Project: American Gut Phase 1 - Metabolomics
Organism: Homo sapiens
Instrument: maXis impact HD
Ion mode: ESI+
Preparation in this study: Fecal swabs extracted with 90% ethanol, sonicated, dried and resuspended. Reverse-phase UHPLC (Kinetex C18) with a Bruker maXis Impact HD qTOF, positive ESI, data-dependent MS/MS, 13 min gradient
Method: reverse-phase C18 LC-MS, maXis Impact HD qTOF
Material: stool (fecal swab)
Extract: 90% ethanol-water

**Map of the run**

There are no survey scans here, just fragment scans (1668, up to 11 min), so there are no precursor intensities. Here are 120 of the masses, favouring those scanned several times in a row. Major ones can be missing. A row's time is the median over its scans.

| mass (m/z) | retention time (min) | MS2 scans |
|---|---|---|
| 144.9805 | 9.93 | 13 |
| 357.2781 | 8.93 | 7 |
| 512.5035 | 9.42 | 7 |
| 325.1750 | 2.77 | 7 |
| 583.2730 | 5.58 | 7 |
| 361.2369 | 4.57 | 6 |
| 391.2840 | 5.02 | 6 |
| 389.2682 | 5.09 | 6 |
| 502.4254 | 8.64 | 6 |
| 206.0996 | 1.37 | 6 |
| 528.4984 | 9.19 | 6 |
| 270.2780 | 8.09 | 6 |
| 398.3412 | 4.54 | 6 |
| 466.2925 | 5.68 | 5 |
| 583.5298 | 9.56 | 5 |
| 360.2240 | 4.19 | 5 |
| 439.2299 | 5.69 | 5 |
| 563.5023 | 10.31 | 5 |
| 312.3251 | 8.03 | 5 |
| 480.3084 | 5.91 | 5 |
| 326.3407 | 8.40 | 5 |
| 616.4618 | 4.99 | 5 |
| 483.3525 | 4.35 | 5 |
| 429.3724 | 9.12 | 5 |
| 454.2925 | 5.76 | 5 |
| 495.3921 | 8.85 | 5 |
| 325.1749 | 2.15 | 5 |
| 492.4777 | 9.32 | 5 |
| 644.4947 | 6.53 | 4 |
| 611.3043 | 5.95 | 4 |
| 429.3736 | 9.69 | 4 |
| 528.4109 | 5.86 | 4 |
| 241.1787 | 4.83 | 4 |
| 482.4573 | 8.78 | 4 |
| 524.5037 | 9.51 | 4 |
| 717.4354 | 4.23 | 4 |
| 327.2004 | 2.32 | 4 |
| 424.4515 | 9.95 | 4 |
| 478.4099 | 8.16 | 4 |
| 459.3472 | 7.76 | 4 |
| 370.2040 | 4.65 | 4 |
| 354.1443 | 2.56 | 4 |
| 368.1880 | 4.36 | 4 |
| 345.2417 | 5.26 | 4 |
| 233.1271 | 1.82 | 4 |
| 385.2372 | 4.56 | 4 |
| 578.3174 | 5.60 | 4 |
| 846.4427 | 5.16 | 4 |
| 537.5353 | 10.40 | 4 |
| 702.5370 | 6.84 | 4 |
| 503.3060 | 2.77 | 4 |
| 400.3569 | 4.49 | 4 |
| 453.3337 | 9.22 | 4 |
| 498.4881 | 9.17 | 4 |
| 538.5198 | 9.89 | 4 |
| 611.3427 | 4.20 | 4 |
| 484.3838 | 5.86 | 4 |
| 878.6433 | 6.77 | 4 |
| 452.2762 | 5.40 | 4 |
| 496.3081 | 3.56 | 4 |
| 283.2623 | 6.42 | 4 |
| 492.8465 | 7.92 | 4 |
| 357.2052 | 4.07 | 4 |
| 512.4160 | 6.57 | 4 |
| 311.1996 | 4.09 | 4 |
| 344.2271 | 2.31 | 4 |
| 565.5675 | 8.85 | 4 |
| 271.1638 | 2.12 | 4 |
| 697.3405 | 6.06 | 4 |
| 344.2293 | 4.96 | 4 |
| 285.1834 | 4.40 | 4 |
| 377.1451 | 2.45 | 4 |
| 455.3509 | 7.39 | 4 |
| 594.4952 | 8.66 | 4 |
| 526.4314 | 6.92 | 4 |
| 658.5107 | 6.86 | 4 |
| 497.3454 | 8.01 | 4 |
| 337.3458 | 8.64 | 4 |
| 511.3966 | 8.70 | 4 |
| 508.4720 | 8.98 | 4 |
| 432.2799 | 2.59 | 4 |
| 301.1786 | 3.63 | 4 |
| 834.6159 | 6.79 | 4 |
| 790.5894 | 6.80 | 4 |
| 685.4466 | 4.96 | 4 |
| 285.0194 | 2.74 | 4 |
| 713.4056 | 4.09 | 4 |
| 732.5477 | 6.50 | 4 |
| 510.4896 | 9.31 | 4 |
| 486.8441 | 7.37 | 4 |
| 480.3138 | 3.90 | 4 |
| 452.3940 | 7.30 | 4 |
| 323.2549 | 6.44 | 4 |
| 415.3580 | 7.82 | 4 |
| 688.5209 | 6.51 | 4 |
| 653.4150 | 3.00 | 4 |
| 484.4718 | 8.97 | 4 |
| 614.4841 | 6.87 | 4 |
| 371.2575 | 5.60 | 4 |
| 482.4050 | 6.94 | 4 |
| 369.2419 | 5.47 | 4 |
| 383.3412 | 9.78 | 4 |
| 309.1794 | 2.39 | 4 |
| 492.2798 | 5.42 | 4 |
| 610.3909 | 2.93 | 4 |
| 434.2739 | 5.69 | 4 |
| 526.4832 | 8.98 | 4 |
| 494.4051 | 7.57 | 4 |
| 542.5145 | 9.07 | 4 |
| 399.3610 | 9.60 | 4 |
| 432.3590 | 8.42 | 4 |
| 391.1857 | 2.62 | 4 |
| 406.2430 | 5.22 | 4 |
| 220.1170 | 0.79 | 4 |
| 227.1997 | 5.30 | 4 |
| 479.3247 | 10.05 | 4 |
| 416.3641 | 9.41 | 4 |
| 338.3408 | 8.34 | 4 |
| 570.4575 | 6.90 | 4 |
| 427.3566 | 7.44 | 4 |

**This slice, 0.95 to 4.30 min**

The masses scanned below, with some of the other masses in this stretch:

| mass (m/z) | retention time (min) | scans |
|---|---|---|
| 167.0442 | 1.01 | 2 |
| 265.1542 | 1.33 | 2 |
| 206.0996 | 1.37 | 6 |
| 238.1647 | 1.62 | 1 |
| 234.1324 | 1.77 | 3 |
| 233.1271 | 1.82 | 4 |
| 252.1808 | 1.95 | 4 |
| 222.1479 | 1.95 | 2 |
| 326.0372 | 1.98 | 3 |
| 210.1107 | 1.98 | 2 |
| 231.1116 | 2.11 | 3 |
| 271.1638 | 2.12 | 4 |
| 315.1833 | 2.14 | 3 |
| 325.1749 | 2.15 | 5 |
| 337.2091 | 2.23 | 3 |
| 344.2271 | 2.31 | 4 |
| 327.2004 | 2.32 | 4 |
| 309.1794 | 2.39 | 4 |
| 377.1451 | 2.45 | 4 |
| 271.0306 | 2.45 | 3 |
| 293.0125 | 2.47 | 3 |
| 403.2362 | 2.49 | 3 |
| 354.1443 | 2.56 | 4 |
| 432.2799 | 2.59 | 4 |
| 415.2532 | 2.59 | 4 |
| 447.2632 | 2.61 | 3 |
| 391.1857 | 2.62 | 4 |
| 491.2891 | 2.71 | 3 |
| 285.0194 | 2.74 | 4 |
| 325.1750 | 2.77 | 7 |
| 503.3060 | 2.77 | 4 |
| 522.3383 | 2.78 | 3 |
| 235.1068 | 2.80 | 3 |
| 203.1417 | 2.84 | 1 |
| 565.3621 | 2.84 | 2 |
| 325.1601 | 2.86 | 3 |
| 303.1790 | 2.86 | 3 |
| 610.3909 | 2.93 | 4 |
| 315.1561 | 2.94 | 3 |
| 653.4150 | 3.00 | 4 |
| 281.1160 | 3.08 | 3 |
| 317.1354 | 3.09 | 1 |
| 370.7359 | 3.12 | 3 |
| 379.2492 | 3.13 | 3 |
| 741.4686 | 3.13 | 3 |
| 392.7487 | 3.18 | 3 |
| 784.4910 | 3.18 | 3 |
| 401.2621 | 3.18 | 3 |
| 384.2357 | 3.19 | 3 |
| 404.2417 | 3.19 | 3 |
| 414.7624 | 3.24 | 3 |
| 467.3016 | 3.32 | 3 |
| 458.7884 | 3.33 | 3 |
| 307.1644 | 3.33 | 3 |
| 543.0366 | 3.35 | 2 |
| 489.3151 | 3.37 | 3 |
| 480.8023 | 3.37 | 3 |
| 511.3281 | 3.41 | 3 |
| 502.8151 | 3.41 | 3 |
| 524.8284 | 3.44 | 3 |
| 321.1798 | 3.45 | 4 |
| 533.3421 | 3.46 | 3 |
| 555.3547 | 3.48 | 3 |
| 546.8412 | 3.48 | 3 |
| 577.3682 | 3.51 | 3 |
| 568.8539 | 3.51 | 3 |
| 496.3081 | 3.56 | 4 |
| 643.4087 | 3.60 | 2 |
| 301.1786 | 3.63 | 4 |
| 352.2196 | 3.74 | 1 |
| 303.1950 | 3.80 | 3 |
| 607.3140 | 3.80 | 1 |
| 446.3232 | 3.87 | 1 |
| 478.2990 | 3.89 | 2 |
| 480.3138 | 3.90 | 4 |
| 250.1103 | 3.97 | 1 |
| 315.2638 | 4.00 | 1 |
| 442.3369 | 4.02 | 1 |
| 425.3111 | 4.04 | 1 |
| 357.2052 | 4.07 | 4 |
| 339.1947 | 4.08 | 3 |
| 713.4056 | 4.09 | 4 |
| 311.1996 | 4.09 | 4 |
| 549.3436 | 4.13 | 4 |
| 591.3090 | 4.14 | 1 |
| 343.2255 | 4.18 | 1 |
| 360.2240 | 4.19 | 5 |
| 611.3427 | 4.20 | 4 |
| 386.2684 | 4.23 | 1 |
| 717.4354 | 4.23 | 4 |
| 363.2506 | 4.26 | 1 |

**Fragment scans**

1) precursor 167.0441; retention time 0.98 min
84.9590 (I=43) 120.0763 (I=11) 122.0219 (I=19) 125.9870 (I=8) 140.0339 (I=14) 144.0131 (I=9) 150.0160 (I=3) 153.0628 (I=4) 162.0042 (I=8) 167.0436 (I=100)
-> Best ion formula, uncertain: C7H7N2O3+. A better scan would help confirm this.

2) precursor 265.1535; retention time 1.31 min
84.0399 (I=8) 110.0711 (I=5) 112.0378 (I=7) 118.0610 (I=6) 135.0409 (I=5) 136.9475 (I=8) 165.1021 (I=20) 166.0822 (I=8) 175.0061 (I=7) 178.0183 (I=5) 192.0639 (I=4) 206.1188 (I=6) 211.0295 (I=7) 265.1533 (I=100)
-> Best ion formula, uncertain: C14H21N2O3+. The call may need more than this one scan.

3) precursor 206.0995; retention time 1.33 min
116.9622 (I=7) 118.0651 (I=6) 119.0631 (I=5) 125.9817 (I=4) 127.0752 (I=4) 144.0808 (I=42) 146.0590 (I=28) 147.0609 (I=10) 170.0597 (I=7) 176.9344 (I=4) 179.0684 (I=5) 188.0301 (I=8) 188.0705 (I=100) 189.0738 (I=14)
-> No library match. No confident formula. Fragments with one fitting formula: 144.0808 C10H10N+, 118.0651 C8H8N+.

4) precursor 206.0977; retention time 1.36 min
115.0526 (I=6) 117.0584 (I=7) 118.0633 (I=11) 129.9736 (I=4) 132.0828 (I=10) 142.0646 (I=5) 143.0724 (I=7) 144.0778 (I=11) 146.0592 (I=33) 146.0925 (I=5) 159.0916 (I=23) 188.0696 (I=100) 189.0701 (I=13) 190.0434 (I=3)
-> Best ion formula, uncertain: C15H12N+. Possibly formed in the source. Much of the strong signal is not assigned to this ion.

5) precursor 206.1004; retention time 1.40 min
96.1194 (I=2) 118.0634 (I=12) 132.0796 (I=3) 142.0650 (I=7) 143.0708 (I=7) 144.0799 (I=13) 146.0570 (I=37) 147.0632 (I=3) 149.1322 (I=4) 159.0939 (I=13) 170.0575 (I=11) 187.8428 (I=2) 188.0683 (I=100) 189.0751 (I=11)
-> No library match. No confident formula. Fragments with one fitting formula: 144.0799 C10H10N+.

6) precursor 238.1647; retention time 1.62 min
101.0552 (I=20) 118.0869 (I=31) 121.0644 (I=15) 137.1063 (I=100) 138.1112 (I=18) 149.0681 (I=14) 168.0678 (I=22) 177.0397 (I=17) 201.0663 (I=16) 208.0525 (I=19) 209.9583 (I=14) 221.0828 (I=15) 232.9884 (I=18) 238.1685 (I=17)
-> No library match. No confident formula. Fragments with one fitting formula: 137.1063 C8H13N2+, 118.0869 C5H12NO2+.

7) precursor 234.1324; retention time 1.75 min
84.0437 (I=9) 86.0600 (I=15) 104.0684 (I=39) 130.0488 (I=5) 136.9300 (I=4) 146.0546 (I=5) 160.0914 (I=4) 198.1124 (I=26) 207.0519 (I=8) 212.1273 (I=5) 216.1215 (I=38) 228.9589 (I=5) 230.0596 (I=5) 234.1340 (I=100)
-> Ion C10H20NO5+, likely [M+H]+ of C10H19NO5; structure open. A better scan would help confirm this.
Annotated peaks: 84.0437 C4H6NO+; 86.0600 C4H8NO+; 130.0488 C5H8NO3+; 198.1124 C10H16NO3+; 216.1215 C10H18NO4+; 234.1340 precursor
Candidates for C10H19NO5 [M+H]+, with the chance of each: Hopantenic acid, CC(C)(CO)C(O)C(=O)NCCCC(=O)O, p=0.23; something else, p=0.77

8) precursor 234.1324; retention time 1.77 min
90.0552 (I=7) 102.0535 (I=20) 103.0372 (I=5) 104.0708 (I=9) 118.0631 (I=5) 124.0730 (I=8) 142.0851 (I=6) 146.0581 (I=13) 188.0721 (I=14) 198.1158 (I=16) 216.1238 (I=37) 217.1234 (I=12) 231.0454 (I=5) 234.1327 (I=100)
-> Ion formula C10H20NO5+; adduct and structure open. A better scan would help confirm this.

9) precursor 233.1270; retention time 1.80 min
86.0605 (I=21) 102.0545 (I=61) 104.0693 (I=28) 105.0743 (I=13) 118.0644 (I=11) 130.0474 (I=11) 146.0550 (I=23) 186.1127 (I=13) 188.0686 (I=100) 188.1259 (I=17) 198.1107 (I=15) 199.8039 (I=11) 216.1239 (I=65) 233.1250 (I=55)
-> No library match. No confident formula. Mass differences fit C2H7N to 188.0686. Fragments with one fitting formula: 118.0644 C8H8N+, 102.0545 C4H8NO2+, 86.0605 C4H8NO+.

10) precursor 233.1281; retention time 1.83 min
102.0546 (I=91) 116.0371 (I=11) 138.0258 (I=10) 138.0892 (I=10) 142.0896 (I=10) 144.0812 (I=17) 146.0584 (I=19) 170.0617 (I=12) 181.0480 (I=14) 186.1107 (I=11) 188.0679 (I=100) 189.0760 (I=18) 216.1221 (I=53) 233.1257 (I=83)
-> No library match. No confident formula. Fragments with one fitting formula: 144.0812 C10H10N+, 102.0546 C4H8NO2+.

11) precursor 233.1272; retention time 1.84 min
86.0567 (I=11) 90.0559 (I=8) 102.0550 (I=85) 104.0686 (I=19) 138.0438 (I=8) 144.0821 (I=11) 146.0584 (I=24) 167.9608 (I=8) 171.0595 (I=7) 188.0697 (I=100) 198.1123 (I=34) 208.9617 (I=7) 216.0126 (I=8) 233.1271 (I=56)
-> Ion C13H17N2O2+, likely [M+H]+ of C13H16N2O2; structure open. Likely class: Indoles and derivatives. A better scan would help confirm this.
Annotated peaks: 102.0550 C4H8NO2+; 188.0697 C11H10NO2+; 233.1271 precursor
Candidates for C13H16N2O2 [M+H]+, with the chance of each: 2-(dimethylamino)-3-(1H-indol-3-yl)propanoic acid, CN(C)C(Cc1c[nH]c2ccccc12)C(=O)O, p=0.48; something else, p=0.52

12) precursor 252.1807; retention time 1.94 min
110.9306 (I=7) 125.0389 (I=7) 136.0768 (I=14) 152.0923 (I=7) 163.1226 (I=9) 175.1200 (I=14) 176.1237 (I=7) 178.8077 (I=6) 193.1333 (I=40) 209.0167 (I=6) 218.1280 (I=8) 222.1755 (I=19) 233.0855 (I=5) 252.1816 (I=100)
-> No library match. No confident formula. Fragments with one fitting formula: 163.1226 C10H15N2+.

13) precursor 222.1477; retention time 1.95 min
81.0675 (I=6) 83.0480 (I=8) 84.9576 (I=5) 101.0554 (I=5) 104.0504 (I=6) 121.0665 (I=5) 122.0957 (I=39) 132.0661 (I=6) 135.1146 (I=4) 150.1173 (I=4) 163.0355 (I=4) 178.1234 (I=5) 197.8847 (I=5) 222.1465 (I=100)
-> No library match. Formula candidates: C13H20NO2+ 0.16. Fragments with one fitting formula: 122.0957 C8H12N+.

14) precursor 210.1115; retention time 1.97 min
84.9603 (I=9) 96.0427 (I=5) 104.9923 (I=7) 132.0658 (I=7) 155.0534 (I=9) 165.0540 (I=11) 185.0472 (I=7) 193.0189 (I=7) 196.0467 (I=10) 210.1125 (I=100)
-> Ion formula C11H16NO3+; adduct and structure open. A better scan would help confirm this.

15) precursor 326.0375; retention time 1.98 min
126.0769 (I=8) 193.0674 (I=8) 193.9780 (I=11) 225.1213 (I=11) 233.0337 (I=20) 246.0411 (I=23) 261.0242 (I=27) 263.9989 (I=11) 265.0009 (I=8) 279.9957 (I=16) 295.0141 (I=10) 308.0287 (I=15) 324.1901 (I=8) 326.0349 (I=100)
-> Best ion formula, uncertain: C11H12N5O3S2+.

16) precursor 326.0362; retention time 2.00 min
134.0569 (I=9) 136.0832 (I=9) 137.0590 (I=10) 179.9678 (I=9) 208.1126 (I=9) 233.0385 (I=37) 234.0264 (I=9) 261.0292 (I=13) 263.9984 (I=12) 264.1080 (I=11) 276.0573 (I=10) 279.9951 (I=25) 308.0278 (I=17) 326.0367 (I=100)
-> Best ion formula, uncertain: C11H12N5O3S2+. A better scan would help confirm this.

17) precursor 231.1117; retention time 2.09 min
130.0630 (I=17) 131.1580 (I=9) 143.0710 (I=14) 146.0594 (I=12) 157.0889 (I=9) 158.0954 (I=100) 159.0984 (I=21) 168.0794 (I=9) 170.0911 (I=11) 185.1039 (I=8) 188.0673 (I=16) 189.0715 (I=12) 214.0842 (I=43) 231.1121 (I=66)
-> Ion formula C13H15N2O2+; adduct and structure open. A better scan would help confirm this.

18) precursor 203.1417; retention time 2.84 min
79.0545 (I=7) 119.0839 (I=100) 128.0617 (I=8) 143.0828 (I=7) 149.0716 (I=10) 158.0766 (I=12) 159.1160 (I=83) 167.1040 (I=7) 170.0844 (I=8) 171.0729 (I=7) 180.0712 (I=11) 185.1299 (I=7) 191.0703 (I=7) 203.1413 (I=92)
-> Best ion formula, uncertain: C14H19O+. A better scan would help confirm this.

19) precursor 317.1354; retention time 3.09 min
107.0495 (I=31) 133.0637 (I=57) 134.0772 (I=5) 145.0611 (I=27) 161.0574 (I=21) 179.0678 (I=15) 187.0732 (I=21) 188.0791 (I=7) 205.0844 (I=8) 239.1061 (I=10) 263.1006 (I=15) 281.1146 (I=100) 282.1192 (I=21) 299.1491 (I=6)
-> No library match. No confident formula. Mass differences fit 2 H2O to 281.1146. Fragments with one fitting formula: 107.0495 C7H7O+.

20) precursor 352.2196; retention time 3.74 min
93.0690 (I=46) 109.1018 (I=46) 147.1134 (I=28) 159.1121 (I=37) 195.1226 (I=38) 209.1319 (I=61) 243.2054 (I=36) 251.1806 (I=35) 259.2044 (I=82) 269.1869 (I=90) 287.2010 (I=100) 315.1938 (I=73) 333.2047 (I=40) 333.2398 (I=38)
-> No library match. No confident formula. Fragments with one fitting formula: 109.1018 C8H13+, 93.0690 C7H9+.

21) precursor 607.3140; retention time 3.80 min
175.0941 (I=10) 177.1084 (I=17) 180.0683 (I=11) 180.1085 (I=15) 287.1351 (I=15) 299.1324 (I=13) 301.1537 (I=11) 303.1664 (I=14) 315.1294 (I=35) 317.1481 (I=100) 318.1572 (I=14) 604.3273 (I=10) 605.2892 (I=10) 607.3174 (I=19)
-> Best ion formula, uncertain: C33H43N4O7+. A better scan would help confirm this.
Annotated peaks: 180.0683 C12H8N2+•; 287.1351 C11H19N4O5+; 301.1537 C17H21N2O3+; 303.1664 C12H23N4O5+; 315.1294 C12H19N4O6+; 317.1481 C17H21N2O4+; 318.1572 C17H22N2O4+•; 607.3174 precursor

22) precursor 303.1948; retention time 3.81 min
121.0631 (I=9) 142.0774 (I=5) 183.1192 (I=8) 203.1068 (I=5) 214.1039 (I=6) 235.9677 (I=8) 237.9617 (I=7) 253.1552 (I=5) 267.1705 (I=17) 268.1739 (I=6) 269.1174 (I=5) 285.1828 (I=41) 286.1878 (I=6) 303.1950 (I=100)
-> Best ion formula, uncertain: C19H27O3+.

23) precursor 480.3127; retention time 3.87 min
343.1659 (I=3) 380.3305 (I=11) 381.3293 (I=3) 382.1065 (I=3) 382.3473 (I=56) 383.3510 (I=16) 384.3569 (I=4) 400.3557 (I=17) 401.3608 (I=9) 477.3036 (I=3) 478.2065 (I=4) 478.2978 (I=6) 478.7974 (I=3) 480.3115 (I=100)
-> Ion C27H46NO4S+, likely [M+H]+ of C27H45NO4S; structure open. Likely class: Steroids and steroid derivatives. A better scan would help confirm this.
Annotated peaks: 380.3305 C27H42N+; 382.3473 C27H44N+; 400.3557 C27H46NO+; 480.3115 precursor

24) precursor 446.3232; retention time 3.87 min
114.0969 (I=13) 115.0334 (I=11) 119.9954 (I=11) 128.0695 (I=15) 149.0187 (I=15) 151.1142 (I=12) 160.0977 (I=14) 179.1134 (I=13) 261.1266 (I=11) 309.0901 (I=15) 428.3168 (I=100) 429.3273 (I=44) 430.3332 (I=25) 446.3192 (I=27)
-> Best ion formula, uncertain: C27H44NO4+. A better scan would help confirm this.

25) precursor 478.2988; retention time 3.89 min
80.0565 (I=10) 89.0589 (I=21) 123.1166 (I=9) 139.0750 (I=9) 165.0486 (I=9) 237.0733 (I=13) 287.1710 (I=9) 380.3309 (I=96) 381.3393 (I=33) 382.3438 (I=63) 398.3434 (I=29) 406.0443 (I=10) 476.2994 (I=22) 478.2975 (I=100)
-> Best ion formula, uncertain: C27H44NO4S+.
Annotated peaks: 123.1166 C9H15+; 139.0750 C8H11O2+; 237.0733 C16H13S+; 380.3309 C27H42N+; 381.3393 C27H43N+•; 382.3438 C27H44N+; 398.3434 C27H44NO+; 478.2975 precursor

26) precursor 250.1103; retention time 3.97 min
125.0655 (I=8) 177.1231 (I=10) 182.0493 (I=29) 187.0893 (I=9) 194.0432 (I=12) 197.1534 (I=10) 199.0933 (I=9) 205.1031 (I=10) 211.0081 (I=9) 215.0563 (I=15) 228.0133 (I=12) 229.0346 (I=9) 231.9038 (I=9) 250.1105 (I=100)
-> Best ion formula, uncertain: C11H16N5S+. A better scan would help confirm this.

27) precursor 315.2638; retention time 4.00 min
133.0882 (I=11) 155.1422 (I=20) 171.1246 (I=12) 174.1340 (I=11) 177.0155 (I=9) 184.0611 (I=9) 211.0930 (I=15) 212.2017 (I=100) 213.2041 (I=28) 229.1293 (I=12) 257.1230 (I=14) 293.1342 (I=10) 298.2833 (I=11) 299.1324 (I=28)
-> Best ion formula, uncertain: C17H35N2O3+. A better scan would help confirm this.
Annotated peaks: 155.1422 C10H19O+; 212.2017 C13H26NO+

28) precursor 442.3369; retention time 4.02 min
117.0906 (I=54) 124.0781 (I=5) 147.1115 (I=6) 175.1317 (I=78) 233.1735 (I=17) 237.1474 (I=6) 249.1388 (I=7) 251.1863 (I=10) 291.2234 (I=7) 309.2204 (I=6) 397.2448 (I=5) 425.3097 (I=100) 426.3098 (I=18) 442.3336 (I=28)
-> Tentatively PPG (7), CC(O)COC(C)COC(C)COC(C)COC(C)COC(C)COC(C)CO or a related isomer (C21H44O8, [M+NH4]+).
Annotated peaks: 117.0906 C6H13O2+; 175.1317 C9H19O3+; 233.1735 C12H25O4+; 237.1474 C14H21O3+; 251.1863 C12H27O5+; 425.3097 C21H45O8+; 442.3336 precursor
Candidates for C21H44O8 [M+NH4]+, with the chance of each: PPG (7), CC(O)COC(C)COC(C)COC(C)COC(C)COC(C)COC(C)CO, p=0.22; OCCCOCCCOCCCOCCCOCCCOCCCOCCCO, p=0.10; CC(O)COCC(C)OCC(C)OCC(C)OCC(C)OCC(C)OCC(C)O, p=0.05; something else, p=0.63

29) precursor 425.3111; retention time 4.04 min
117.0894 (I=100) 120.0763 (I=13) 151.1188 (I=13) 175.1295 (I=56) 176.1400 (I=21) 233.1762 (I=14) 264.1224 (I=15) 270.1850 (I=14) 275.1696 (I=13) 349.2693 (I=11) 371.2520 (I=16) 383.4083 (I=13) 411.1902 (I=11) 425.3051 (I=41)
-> Appears at about the same time as scan 28, and the two masses fit one molecule, C21H44O8, as [M+NH4]+ there and [M+H]+ here. That would make the ion C21H45O8+.

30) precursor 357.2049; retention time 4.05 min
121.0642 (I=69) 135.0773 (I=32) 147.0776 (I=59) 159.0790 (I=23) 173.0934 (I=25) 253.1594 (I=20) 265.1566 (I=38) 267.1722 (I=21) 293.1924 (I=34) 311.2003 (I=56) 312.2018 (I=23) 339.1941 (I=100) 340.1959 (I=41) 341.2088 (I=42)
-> Ion C22H29O4+, likely [M+H]+ of C22H28O4; structure open.

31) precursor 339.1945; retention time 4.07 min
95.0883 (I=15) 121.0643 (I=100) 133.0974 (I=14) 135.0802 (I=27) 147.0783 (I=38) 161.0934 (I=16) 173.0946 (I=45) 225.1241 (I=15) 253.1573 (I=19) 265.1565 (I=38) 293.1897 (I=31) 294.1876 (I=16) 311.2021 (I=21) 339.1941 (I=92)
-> Appears at about the same time as scan 30, and the two masses fit one molecule, C22H28O4, as [M+H]+ there and [M+H-H2O]+ here. The ion is then C22H27O3+.
Annotated peaks: 121.0643 C8H9O+; 135.0802 C9H11O+; 253.1573 C18H21O+; 265.1565 C19H21O+; 293.1897 C21H25O+; 339.1941 precursor
Candidates, with the chance of each: vamorolone, CC1CC2C3CCC4=CC(=O)C=CC4(C)C3=CCC2(C)C1(O)C(=O)CO as [M+H-H2O]+, p=0.15; CC12C=CC(=O)C=C1CCC1C2C=CC2(C)C1CCC21CCC(=O)O1 as [M+H]+, p=0.11; CC(=O)C12OC1(C)CC1C3CCC4=CC(=O)C=CC4(C)C3=CCC12C as [M+H]+, p=0.08; CC1CC2C3CCC4=CC(=O)C=CC4(C)C3C(O)CC2(C)C1(O)C(=O)CO as [M+H-2H2O]+, p=0.08; something else, p=0.58

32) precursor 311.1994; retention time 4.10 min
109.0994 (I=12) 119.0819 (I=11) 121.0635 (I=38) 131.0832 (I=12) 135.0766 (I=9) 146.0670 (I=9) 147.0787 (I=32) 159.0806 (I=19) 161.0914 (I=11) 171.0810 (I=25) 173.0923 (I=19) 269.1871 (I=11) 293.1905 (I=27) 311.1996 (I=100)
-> Ion formula C21H27O2+; adduct and structure open. Possibly formed in the source.

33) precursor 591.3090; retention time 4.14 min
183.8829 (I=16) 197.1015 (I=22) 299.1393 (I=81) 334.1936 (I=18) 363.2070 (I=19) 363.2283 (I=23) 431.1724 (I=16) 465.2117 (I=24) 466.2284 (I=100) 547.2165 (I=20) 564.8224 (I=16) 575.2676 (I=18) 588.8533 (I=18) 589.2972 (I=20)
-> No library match. No confident formula.

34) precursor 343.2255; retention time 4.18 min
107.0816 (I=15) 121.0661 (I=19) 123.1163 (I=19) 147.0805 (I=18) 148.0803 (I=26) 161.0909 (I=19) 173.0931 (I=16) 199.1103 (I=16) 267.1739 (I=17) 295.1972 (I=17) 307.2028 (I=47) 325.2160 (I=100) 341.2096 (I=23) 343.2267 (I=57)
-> Best ion formula, uncertain: C22H31O3+.

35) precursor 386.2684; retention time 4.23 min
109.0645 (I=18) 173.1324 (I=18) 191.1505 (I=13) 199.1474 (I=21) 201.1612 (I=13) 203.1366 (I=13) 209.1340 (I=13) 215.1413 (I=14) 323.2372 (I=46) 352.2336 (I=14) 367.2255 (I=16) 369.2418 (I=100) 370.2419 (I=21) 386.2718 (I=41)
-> Best ion formula, uncertain: C24H36NO3+.
Annotated peaks: 109.0645 C7H9O+; 173.1324 C13H17+; 199.1474 C15H19+; 323.2372 C23H31O+; 369.2418 C24H33O3+; 386.2718 precursor

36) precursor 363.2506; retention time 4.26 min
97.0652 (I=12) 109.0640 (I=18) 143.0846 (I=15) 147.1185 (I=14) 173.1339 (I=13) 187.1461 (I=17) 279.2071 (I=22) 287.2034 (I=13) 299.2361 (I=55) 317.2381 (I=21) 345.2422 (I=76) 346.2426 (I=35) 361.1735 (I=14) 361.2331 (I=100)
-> Best ion formula, uncertain: C20H36NaO4+.

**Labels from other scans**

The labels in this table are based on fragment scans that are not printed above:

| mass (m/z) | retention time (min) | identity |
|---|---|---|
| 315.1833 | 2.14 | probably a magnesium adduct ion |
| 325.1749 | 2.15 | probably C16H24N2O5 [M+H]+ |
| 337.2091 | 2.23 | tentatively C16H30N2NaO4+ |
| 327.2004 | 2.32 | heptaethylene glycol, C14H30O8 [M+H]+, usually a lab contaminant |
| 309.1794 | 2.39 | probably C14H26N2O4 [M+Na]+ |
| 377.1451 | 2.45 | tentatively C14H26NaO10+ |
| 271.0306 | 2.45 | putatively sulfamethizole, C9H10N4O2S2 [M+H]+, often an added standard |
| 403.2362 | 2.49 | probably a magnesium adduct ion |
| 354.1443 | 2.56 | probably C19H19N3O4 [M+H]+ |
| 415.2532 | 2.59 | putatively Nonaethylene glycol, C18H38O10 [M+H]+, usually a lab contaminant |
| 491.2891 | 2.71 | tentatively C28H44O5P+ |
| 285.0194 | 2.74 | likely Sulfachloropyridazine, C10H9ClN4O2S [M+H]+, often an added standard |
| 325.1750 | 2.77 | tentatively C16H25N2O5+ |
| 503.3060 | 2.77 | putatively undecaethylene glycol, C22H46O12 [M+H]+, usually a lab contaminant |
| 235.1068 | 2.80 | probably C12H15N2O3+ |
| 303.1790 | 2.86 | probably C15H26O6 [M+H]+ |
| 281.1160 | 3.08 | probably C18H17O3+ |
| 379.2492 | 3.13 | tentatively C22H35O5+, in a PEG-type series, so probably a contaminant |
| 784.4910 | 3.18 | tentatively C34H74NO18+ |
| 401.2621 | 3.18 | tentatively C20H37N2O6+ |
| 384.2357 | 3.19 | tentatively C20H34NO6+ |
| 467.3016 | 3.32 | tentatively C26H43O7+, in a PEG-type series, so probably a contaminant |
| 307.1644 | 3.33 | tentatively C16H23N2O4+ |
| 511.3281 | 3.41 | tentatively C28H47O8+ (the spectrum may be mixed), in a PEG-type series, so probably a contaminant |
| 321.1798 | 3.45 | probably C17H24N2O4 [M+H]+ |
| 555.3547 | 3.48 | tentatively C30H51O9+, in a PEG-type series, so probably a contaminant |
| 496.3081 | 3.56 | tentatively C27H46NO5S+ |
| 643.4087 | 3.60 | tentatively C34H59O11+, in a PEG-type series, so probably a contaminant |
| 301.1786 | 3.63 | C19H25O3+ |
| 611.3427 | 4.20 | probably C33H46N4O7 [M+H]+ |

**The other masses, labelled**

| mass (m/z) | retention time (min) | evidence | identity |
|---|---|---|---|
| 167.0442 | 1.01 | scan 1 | tentatively C7H7N2O3+ |
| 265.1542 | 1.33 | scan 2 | tentatively C14H21N2O3+ |
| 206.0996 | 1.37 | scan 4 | tentatively C15H12N+ (the spectrum may be mixed) |
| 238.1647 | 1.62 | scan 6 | unlabelled |
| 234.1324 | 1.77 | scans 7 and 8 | probably C10H19NO5 [M+H]+ |
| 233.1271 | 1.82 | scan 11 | probably C13H16N2O2 [M+H]+ |
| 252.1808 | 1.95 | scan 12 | unlabelled |
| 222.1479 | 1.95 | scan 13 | unlabelled |
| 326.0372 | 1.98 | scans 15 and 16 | tentatively C11H12N5O3S2+ |
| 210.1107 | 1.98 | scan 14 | probably C11H16NO3+ |
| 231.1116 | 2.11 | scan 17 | probably C13H15N2O2+ |
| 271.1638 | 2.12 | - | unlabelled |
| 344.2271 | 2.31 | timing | probably [M+NH4]+ of the molecule that gives 327.2004 (heptaethylene glycol), usually a lab contaminant |
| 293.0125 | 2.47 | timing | probably [M+Na]+ of the molecule that gives 271.0306 (putatively sulfamethizole), often an added standard |
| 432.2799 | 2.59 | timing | probably [M+NH4]+ of the molecule that gives 415.2532 (putatively Nonaethylene glycol), usually a lab contaminant |
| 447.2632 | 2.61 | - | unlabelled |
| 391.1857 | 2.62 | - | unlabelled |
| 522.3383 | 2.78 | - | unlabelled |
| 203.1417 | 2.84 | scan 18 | tentatively C14H19O+ |
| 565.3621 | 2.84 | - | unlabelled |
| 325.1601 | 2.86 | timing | probably [M+Na]+ of the molecule that gives 303.1790 (C15H26O6) |
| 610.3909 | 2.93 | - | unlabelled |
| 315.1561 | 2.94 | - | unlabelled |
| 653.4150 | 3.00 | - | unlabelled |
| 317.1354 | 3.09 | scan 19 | unlabelled |
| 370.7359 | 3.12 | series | likely an ethoxylated polymer, one of a series 44.026 Da apart in neutral mass |
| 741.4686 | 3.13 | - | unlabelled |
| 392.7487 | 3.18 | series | likely an ethoxylated polymer, one of a series 44.026 Da apart in neutral mass |
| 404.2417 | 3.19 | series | likely an ethoxylated polymer, one of a series 44.026 Da apart in neutral mass |
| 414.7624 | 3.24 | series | likely an ethoxylated polymer, one of a series 44.026 Da apart in neutral mass |
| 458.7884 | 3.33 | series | likely an ethoxylated polymer, one of a series 44.026 Da apart in neutral mass |
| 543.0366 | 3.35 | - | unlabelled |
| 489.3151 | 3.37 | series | likely an ethoxylated polymer, one of a series 44.026 Da apart in neutral mass |
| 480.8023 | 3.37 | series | likely an ethoxylated polymer, one of a series 44.026 Da apart in neutral mass |
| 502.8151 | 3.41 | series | likely an ethoxylated polymer, one of a series 44.026 Da apart in neutral mass |
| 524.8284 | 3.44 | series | likely an ethoxylated polymer, one of a series 44.026 Da apart in neutral mass |
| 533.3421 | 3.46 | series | likely an ethoxylated polymer, one of a series 44.026 Da apart in neutral mass |
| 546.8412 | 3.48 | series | likely an ethoxylated polymer, one of a series 44.026 Da apart in neutral mass |
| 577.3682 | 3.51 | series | likely an ethoxylated polymer, one of a series 44.026 Da apart in neutral mass |
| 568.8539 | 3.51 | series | likely an ethoxylated polymer, one of a series 44.026 Da apart in neutral mass |
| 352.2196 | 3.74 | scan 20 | unlabelled |
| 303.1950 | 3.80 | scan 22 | tentatively C19H27O3+ |
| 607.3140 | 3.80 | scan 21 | tentatively C33H43N4O7+ |
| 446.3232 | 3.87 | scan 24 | tentatively C27H44NO4+ |
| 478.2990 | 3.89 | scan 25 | tentatively C27H44NO4S+ |
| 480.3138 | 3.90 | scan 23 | probably C27H45NO4S [M+H]+ |
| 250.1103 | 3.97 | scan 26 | tentatively C11H16N5S+ |
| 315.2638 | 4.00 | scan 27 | tentatively C17H35N2O3+ |
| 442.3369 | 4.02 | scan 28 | tentatively PPG (7) or an isomer, C21H44O8 [M+NH4]+, usually a lab contaminant |
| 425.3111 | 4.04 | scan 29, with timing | probably [M+H]+ of the molecule that gives 442.3369 (tentatively PPG (7) or an isomer), usually a lab contaminant |
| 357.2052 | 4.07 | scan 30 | probably C22H28O4 [M+H]+ |
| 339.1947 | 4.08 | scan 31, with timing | probably [M+H-H2O]+ of the molecule that gives 357.2052 (C22H28O4) |
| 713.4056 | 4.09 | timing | probably [2M+H]+ of the molecule that gives 357.2052 (C22H28O4) |
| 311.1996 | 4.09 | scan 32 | probably C21H27O2+ |
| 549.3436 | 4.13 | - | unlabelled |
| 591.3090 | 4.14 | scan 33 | unlabelled |
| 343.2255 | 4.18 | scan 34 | tentatively C22H31O3+ |
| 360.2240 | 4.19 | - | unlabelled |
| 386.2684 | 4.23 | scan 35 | tentatively C24H36NO3+ |
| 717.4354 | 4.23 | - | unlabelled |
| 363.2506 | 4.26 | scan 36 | tentatively C20H36NaO4+ |

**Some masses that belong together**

- At 2.32 min, 2 masses probably come from one molecule, heptaethylene glycol (C14H30O8), usually a lab contaminant: 327.2004 [M+H]+ and 344.2271 [M+NH4]+.
- At 2.45 min, 2 masses probably come from one molecule, putatively sulfamethizole (C9H10N4O2S2), often an added standard: 271.0306 [M+H]+ and 293.0125 [M+Na]+.
- At 2.59 min, 2 masses probably come from one molecule, putatively Nonaethylene glycol (C18H38O10), usually a lab contaminant: 415.2532 [M+H]+ and 432.2799 [M+NH4]+.
- At 2.86 min, 2 masses probably come from one molecule, C15H26O6: 303.1790 [M+H]+ and 325.1601 [M+Na]+.
- At 4.02 min, 2 masses probably come from one molecule, tentatively PPG (7) or an isomer (C21H44O8), usually a lab contaminant: 442.3369 [M+NH4]+ and 425.3111 [M+H]+.
- At 4.07 min, 3 masses probably come from one molecule, C22H28O4: 357.2052 [M+H]+, 339.1947 [M+H-H2O]+ and 713.4056 [2M+H]+.